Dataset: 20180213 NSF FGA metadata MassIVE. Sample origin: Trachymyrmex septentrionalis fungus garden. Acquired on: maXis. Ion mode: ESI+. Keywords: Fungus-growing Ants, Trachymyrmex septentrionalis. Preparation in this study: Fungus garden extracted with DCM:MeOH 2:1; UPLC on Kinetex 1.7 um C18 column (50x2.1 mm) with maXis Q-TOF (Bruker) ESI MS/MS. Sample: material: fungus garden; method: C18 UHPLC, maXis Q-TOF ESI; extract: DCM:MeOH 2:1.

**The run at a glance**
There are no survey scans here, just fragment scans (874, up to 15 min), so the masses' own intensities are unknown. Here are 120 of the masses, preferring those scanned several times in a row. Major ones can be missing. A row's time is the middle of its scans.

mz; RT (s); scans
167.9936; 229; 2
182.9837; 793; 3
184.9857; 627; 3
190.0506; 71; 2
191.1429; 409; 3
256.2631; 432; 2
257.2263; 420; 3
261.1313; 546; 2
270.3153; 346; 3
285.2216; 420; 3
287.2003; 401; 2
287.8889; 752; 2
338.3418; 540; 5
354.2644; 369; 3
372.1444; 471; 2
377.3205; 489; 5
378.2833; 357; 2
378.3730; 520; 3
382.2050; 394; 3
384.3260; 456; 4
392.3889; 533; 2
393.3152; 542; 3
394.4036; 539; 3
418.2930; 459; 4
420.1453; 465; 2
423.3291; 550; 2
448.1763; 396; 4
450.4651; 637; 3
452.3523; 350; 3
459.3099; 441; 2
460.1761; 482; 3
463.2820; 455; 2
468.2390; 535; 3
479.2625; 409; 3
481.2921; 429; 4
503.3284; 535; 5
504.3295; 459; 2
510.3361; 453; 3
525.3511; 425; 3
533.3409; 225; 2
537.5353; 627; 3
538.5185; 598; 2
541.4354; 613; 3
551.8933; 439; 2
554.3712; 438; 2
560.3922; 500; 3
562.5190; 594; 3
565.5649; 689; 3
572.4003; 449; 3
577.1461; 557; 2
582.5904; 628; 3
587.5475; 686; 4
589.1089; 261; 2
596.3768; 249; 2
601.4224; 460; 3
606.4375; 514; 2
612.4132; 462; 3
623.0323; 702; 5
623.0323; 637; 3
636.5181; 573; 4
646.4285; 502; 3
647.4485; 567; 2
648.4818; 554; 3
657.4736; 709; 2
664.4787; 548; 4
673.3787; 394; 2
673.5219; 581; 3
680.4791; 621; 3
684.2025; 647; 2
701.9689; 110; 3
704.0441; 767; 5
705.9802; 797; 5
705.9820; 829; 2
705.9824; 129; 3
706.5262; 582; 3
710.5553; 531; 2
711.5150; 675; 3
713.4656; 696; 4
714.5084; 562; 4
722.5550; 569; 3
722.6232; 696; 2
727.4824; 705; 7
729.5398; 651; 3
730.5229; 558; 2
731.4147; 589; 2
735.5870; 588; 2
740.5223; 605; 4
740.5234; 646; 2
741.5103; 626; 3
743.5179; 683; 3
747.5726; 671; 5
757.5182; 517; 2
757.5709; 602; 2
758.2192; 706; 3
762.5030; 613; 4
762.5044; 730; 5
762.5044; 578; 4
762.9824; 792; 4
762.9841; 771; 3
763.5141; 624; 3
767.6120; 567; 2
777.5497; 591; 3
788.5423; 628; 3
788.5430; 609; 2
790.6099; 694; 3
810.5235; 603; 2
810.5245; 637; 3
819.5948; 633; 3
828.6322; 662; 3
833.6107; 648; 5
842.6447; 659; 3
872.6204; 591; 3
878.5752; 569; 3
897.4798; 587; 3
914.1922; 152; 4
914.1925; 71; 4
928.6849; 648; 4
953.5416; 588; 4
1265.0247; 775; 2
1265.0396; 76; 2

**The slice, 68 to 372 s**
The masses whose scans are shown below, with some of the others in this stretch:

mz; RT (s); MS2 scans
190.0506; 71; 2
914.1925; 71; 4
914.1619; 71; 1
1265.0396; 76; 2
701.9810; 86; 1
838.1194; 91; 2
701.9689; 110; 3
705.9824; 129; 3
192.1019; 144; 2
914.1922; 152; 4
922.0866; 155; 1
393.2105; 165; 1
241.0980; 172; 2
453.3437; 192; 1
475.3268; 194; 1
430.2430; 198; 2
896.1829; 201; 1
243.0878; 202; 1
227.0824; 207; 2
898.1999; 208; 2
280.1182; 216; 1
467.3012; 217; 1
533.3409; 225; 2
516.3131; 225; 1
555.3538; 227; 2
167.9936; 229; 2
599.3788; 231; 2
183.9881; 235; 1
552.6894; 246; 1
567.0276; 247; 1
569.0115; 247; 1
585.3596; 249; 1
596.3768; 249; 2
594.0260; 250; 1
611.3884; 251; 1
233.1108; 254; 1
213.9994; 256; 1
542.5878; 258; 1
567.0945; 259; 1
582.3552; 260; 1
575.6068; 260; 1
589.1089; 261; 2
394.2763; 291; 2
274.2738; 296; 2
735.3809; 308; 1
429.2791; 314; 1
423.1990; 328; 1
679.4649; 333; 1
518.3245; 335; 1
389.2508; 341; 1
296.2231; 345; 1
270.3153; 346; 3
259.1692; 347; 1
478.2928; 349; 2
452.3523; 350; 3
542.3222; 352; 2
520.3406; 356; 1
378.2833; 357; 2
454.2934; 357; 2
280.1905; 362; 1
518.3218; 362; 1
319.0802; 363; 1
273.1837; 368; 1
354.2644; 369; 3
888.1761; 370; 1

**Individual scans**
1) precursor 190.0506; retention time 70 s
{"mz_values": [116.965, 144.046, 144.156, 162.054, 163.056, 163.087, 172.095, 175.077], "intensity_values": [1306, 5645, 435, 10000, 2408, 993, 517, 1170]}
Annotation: Ion formula C10H8NO3+; adduct and structure open. A better scan would help confirm this.

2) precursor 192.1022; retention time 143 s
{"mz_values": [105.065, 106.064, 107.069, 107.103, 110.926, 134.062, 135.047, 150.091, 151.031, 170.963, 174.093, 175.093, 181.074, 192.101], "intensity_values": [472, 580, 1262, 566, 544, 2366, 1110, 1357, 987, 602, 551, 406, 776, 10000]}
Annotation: Ion formula C11H14NO2+; adduct and structure open.

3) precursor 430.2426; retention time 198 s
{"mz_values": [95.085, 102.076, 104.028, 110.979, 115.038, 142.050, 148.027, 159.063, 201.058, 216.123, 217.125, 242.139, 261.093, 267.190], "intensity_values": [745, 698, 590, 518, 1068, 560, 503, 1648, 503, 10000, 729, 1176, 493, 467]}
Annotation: Tentative composition C21H36NO8+. (p = 0.62).
Peak assignments:
  m/z 242.139 C12H20NO4+
  m/z 216.123 C10H18NO4+
  m/z 201.058 C5H13O8+
  m/z 142.050 C6H8NO3+
  m/z 115.038 C5H7O3+
  m/z 95.085 C7H11+

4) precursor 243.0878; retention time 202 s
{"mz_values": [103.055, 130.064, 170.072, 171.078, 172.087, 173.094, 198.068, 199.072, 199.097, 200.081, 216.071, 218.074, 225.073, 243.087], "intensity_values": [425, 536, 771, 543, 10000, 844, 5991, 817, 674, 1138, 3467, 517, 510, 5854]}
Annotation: C12H10N4O2, seen as [M+H]+; assigned to lumichrome, Cc1cc2nc3[nH]c(=O)[nH]c(=O)c3nc2cc1C. (p = 0.91). Class: Pteridines and derivatives.
Chance of each structure for C12H10N4O2 [M+H]+:
  91% lumichrome, Cc1cc2nc3[nH]c(=O)[nH]c(=O)c3nc2cc1C
  9% none of these
Peak assignments:
  m/z 243.087 C12H11N4O2+ precursor
  m/z 200.081 C11H10N3O+
  m/z 199.097 C11H11N4+
  m/z 172.087 C10H10N3+
  m/z 170.072 C10H8N3+
  m/z 130.064 C9H8N+
  m/z 103.055 C8H7+

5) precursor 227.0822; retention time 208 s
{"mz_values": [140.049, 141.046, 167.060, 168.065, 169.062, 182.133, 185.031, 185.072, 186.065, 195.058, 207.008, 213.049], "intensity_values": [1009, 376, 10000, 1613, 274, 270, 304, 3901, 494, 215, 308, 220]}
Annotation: Formula candidates: C11H16O3P+, score 0.48. Precursor loses C2H2O to 185.072, C2H4O2 to 167.060.

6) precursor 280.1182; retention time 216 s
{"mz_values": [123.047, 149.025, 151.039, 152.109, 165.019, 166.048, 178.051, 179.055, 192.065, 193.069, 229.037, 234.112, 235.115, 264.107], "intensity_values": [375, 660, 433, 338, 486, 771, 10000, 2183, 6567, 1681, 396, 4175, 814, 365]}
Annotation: Likely formula C14H17NO5 ([M+H]+, ion C14H18NO5+). (p = 1.00).
Chance of each structure for C14H17NO5 [M+H]+:
  22% CC(C)CC(C(=O)O)N1Cc2c(O)cc(O)cc2C1=O (in silico)
  78% none of these
Peak assignments:
  m/z 234.112 C13H16NO3+
  m/z 192.065 C10H10NO3+
  m/z 178.051 C9H8NO3+
  m/z 166.048 C8H8NO3+
  m/z 151.039 C8H7O3+

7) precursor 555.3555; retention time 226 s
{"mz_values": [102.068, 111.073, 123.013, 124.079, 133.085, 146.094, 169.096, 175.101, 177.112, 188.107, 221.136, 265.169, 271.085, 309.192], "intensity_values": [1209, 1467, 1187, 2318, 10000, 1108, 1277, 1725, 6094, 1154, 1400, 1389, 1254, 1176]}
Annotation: Tentative composition C30H51O9+. A better scan would help confirm this. (p = 0.75).
Peak assignments:
  m/z 309.192 C14H29O7+
  m/z 177.112 C8H17O4+
  m/z 133.085 C6H13O3+

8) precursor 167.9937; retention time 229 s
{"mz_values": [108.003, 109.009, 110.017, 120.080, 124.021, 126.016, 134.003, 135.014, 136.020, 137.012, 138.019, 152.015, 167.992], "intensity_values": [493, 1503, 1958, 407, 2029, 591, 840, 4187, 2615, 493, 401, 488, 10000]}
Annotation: C7H5NS2, seen as [M+H]+; assigned to 2-Mercaptobenzothiazole, Sc1nc2ccccc2s1. (p = 0.91). Class: Benzothiazoles.
Chance of each structure for C7H5NS2 [M+H]+:
  91% 2-Mercaptobenzothiazole, Sc1nc2ccccc2s1
  9% none of these
Peak assignments:
  m/z 167.992 C7H6NS2+ precursor
  m/z 124.021 C6H6NS+
  m/z 109.009 C6H5S+

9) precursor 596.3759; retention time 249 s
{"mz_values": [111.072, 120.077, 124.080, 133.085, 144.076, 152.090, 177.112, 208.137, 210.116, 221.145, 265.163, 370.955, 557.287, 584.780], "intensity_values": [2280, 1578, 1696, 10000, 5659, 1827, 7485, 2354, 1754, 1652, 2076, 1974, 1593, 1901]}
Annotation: Small ions: 144.076 C5H10N3O2+.

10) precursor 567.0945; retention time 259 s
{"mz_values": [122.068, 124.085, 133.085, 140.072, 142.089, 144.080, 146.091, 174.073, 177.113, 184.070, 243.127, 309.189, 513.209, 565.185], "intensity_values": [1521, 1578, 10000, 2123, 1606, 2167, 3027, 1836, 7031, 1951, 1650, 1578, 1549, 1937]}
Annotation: Small ions: 146.091 C5H12N3O2+, 144.080 C10H10N+.

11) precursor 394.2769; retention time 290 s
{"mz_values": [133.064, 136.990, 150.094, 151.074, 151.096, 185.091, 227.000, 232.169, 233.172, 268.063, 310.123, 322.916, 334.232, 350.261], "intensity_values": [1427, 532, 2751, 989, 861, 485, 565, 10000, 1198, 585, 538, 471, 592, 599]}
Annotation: Formula candidates: C23H40NO2S+, score 0.09.

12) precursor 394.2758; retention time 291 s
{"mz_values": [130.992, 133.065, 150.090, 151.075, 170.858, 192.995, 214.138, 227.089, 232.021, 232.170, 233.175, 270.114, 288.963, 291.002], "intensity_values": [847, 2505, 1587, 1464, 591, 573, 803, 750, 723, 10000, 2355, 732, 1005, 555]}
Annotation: Formula candidates: C26H36NO2+, score 0.21.

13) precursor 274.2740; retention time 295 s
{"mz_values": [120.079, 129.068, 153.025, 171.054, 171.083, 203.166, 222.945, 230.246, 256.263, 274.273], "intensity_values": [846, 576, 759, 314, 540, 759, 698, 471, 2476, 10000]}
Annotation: Ion formula C16H36NO2+; adduct and structure open.

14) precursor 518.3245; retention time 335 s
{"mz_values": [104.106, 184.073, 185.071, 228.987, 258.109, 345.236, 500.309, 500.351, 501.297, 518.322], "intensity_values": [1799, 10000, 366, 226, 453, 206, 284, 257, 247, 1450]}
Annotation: LPC 18:3, C26H48NO7P, [M+H]+; lysophosphatidylcholine by its class-specific fragments.
Peak assignments:
  m/z 518.322 C26H49NO7P+ precursor
  m/z 258.109 C8H21NO6P+
  m/z 184.073 C5H15NO4P+
  m/z 104.106 C5H14NO+

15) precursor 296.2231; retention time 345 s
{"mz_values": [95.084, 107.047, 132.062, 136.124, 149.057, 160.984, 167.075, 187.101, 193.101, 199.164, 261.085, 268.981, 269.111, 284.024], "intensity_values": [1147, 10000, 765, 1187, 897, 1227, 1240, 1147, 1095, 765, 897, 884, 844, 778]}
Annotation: Tentative composition C17H30NO3+. A better scan would help confirm this. Much of the strong signal is not assigned to this ion.

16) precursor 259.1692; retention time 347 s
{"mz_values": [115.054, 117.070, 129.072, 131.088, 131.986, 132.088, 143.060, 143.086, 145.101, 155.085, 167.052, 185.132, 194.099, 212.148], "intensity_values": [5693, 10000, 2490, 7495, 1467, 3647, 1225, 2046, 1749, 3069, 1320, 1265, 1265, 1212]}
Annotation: Likely formula C17H22O2 ([M+H]+, ion C17H23O2+). Much of the strong signal is not assigned to this ion.

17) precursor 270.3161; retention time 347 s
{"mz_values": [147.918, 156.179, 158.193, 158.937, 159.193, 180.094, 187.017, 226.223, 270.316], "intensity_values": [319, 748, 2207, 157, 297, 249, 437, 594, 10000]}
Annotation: Ion formula C18H40N+; adduct and structure open. A better scan would help confirm this.

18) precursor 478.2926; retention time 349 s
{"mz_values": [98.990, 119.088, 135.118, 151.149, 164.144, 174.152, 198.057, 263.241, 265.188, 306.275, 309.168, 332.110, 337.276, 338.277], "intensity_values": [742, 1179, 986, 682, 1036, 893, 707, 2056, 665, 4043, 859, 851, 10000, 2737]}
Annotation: Lipid: LPE 18:2 (C23H44NO7P, [M+H]+).
Peak assignments:
  m/z 164.144 C11H18N+
  m/z 135.118 C10H15+

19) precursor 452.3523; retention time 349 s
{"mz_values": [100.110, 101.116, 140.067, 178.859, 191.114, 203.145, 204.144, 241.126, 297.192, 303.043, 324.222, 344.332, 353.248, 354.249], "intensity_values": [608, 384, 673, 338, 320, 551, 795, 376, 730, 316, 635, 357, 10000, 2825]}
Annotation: Tentative composition C30H46NO2+. A better scan would help confirm this. (p = 0.79).
Peak assignments:
  m/z 353.248 C24H33O2+

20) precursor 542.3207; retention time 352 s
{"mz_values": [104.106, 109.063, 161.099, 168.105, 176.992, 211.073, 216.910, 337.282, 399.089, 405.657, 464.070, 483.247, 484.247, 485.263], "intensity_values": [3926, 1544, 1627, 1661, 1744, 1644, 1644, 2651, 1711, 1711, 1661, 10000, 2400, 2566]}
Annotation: Tentative composition C26H50NNaO7P+. (p = 0.60). Class: Glycerophospholipids.
Peak assignments:
  m/z 485.263 C23H43NaO7P+
  m/z 483.247 C23H41NaO7P+
  m/z 176.992 C3H7NaO5P+
  m/z 104.106 C5H14NO+

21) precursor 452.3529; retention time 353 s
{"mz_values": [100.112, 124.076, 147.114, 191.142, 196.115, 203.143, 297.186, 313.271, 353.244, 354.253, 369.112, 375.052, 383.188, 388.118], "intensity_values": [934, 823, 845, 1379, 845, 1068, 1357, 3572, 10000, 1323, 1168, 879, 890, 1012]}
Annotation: Tentative composition C30H46NO2+. A better scan would help confirm this. (p = 0.78).
Peak assignments:
  m/z 353.244 C24H33O2+
  m/z 297.186 C20H25O2+
  m/z 203.143 C14H19O+
  m/z 191.142 C13H19O+
  m/z 124.076 C7H10NO+
  m/z 100.112 C6H14N+

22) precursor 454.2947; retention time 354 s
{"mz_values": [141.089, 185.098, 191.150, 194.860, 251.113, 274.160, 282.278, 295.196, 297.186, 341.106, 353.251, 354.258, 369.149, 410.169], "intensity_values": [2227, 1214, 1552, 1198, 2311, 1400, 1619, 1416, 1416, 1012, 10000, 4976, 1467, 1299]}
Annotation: Tentative composition C21H45NO7P+. A better scan would help confirm this.

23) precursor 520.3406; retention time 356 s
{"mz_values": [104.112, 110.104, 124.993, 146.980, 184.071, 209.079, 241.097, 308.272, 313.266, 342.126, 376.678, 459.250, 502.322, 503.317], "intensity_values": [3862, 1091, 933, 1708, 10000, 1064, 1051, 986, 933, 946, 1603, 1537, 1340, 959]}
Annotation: Ion formula C26H51NO7P+; adduct and structure open. (p = 0.94). Class: Glycerophospholipids.
Peak assignments:
  m/z 241.097 C12H18O3P+
  m/z 209.079 C11H13O4+

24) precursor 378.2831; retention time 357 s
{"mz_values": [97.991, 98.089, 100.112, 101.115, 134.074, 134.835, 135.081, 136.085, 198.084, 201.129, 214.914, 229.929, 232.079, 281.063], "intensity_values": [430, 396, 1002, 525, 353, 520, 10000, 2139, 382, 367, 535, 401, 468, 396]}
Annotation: Formula candidates: C19H40NO6+, score 0.15. Small ions: 135.081 C9H11O+, 100.112 C6H14N+.

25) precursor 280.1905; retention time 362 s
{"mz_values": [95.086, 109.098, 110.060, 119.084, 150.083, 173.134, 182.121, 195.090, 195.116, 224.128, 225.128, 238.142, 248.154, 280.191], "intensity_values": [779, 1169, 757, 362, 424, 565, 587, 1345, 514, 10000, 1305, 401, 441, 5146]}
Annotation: Likely formula C16H25NO3 ([M+H]+, ion C16H26NO3+). (p = 0.92).
Peak assignments:
  m/z 280.191 C16H26NO3+ precursor
  m/z 238.142 C13H20NO3+
  m/z 224.128 C12H18NO3+
  m/z 195.116 C15H15+
  m/z 110.060 C6H8NO+
  m/z 95.086 C7H11+

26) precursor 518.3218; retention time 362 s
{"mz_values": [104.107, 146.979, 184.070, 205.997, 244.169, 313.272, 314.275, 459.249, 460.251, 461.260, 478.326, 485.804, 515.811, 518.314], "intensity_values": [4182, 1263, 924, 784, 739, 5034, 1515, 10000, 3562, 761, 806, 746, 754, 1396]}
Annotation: [M+Na]+ of LPC 16:0, C24H50NO7P. (p = 0.91).
Peak assignments:
  m/z 518.314 C24H50NNaO7P+ precursor
  m/z 461.260 C21H43NaO7P+
  m/z 459.249 C21H41NaO7P+
  m/z 313.272 C19H37O3+
  m/z 244.169 C16H22NO+
  m/z 104.107 C5H14NO+

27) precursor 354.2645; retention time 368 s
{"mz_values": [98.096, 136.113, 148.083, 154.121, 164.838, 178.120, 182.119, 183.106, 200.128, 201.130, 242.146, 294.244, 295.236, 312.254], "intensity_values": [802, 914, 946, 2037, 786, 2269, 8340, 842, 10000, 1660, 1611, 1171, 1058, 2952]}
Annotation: Likely formula C20H35NO4 ([M+H]+, ion C20H36NO4+). (p = 0.76).
Peak assignments:
  m/z 312.254 C18H34NO3+
  m/z 294.244 C18H32NO2+
  m/z 200.128 C10H18NO3+
  m/z 154.121 C9H16NO+
  m/z 98.096 C6H12N+

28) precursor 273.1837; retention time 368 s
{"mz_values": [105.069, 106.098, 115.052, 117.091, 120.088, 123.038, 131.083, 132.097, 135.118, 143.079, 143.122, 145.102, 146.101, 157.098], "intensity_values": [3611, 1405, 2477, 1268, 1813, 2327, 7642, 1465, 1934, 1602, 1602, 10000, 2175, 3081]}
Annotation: Tentative composition C18H25O2+. Much of the strong signal is not assigned to this ion.

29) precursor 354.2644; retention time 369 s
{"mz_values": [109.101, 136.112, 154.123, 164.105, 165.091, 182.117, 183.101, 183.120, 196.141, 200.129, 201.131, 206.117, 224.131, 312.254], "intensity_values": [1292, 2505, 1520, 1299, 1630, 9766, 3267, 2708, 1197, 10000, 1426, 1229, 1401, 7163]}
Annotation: Ion formula C20H36NO4+; adduct and structure open. (p = 1.00).
Peak assignments:
  m/z 312.254 C18H34NO3+
  m/z 200.129 C10H18NO3+
  m/z 183.101 C10H15O3+
  m/z 182.117 C10H16NO2+
  m/z 165.091 C10H13O2+
  m/z 154.123 C9H16NO+
  m/z 136.112 C9H14N+
  m/z 109.101 C8H13+

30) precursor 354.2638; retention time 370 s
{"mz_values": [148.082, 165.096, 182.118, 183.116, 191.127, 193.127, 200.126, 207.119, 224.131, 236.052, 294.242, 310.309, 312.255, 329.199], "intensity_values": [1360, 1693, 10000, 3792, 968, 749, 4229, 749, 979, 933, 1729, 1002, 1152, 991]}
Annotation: Likely formula C20H35NO4 ([M+H]+, ion C20H36NO4+). (p = 0.72).
Chance of each structure for C20H35NO4 [M+H]+:
  12% CCCCCCCCCC(=O)OC1CC2CC(OC(C)=O)C(C1)N2C
  88% none of these
Peak assignments:
  m/z 312.255 C18H34NO3+
  m/z 294.242 C18H32NO2+
  m/z 200.126 C10H18NO3+
  m/z 191.127 C9H19O4+
  m/z 183.116 C14H15+
  m/z 182.118 C10H16NO2+

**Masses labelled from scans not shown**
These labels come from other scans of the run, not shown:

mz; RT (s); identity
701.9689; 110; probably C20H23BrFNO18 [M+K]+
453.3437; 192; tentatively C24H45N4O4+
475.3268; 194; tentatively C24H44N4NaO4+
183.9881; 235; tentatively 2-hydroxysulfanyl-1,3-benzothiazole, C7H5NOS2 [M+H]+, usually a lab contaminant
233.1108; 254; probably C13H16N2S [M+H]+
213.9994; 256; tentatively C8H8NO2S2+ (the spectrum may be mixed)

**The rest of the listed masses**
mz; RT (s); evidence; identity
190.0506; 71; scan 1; probably C10H8NO3+
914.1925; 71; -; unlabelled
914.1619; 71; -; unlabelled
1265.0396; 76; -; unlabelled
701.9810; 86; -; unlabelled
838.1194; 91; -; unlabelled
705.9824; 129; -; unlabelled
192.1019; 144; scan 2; probably C11H14NO2+
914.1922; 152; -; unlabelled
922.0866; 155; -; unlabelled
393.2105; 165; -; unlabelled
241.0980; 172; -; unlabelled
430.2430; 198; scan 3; tentatively C21H36NO8+
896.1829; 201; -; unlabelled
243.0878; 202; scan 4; lumichrome, C12H10N4O2 [M+H]+
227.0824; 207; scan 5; unlabelled
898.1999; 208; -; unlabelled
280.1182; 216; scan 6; probably C14H17NO5 [M+H]+
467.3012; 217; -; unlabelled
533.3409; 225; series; likely a PEG-type polymer or detergent, one of a series with steps of C2H4O
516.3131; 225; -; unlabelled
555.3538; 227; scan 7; tentatively C30H51O9+, in a PEG-type series, so probably a contaminant
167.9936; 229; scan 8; 2-Mercaptobenzothiazole, C7H5NS2 [M+H]+, usually a lab contaminant
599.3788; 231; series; likely a PEG-type polymer or detergent, one of a series with steps of C2H4O
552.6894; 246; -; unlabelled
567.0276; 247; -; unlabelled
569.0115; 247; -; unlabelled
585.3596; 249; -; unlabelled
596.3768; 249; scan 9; unlabelled
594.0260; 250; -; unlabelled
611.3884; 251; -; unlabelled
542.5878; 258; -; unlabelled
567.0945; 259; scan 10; unlabelled
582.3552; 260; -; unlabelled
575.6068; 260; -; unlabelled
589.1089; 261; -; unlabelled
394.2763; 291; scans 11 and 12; unlabelled
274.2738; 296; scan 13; probably C16H36NO2+
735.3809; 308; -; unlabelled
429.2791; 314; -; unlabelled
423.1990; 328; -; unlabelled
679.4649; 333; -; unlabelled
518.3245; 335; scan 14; LPC 18:3, C26H48NO7P [M+H]+
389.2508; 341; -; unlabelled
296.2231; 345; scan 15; tentatively C17H30NO3+ (the spectrum may be mixed)
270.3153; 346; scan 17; probably C18H40N+
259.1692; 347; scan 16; probably C17H22O2 [M+H]+ (the spectrum may be mixed)
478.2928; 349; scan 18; LPE 18:2, C23H44NO7P [M+H]+
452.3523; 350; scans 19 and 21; tentatively C30H46NO2+
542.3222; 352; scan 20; tentatively C26H50NNaO7P+
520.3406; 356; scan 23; C26H51NO7P+
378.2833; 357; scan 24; unlabelled
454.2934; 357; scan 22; tentatively C21H45NO7P+
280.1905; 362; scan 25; probably C16H25NO3 [M+H]+
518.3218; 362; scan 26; LPC 16:0, C24H50NO7P [M+Na]+
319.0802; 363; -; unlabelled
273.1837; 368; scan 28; tentatively C18H25O2+ (the spectrum may be mixed)
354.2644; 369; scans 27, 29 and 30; probably C20H35NO4 [M+H]+
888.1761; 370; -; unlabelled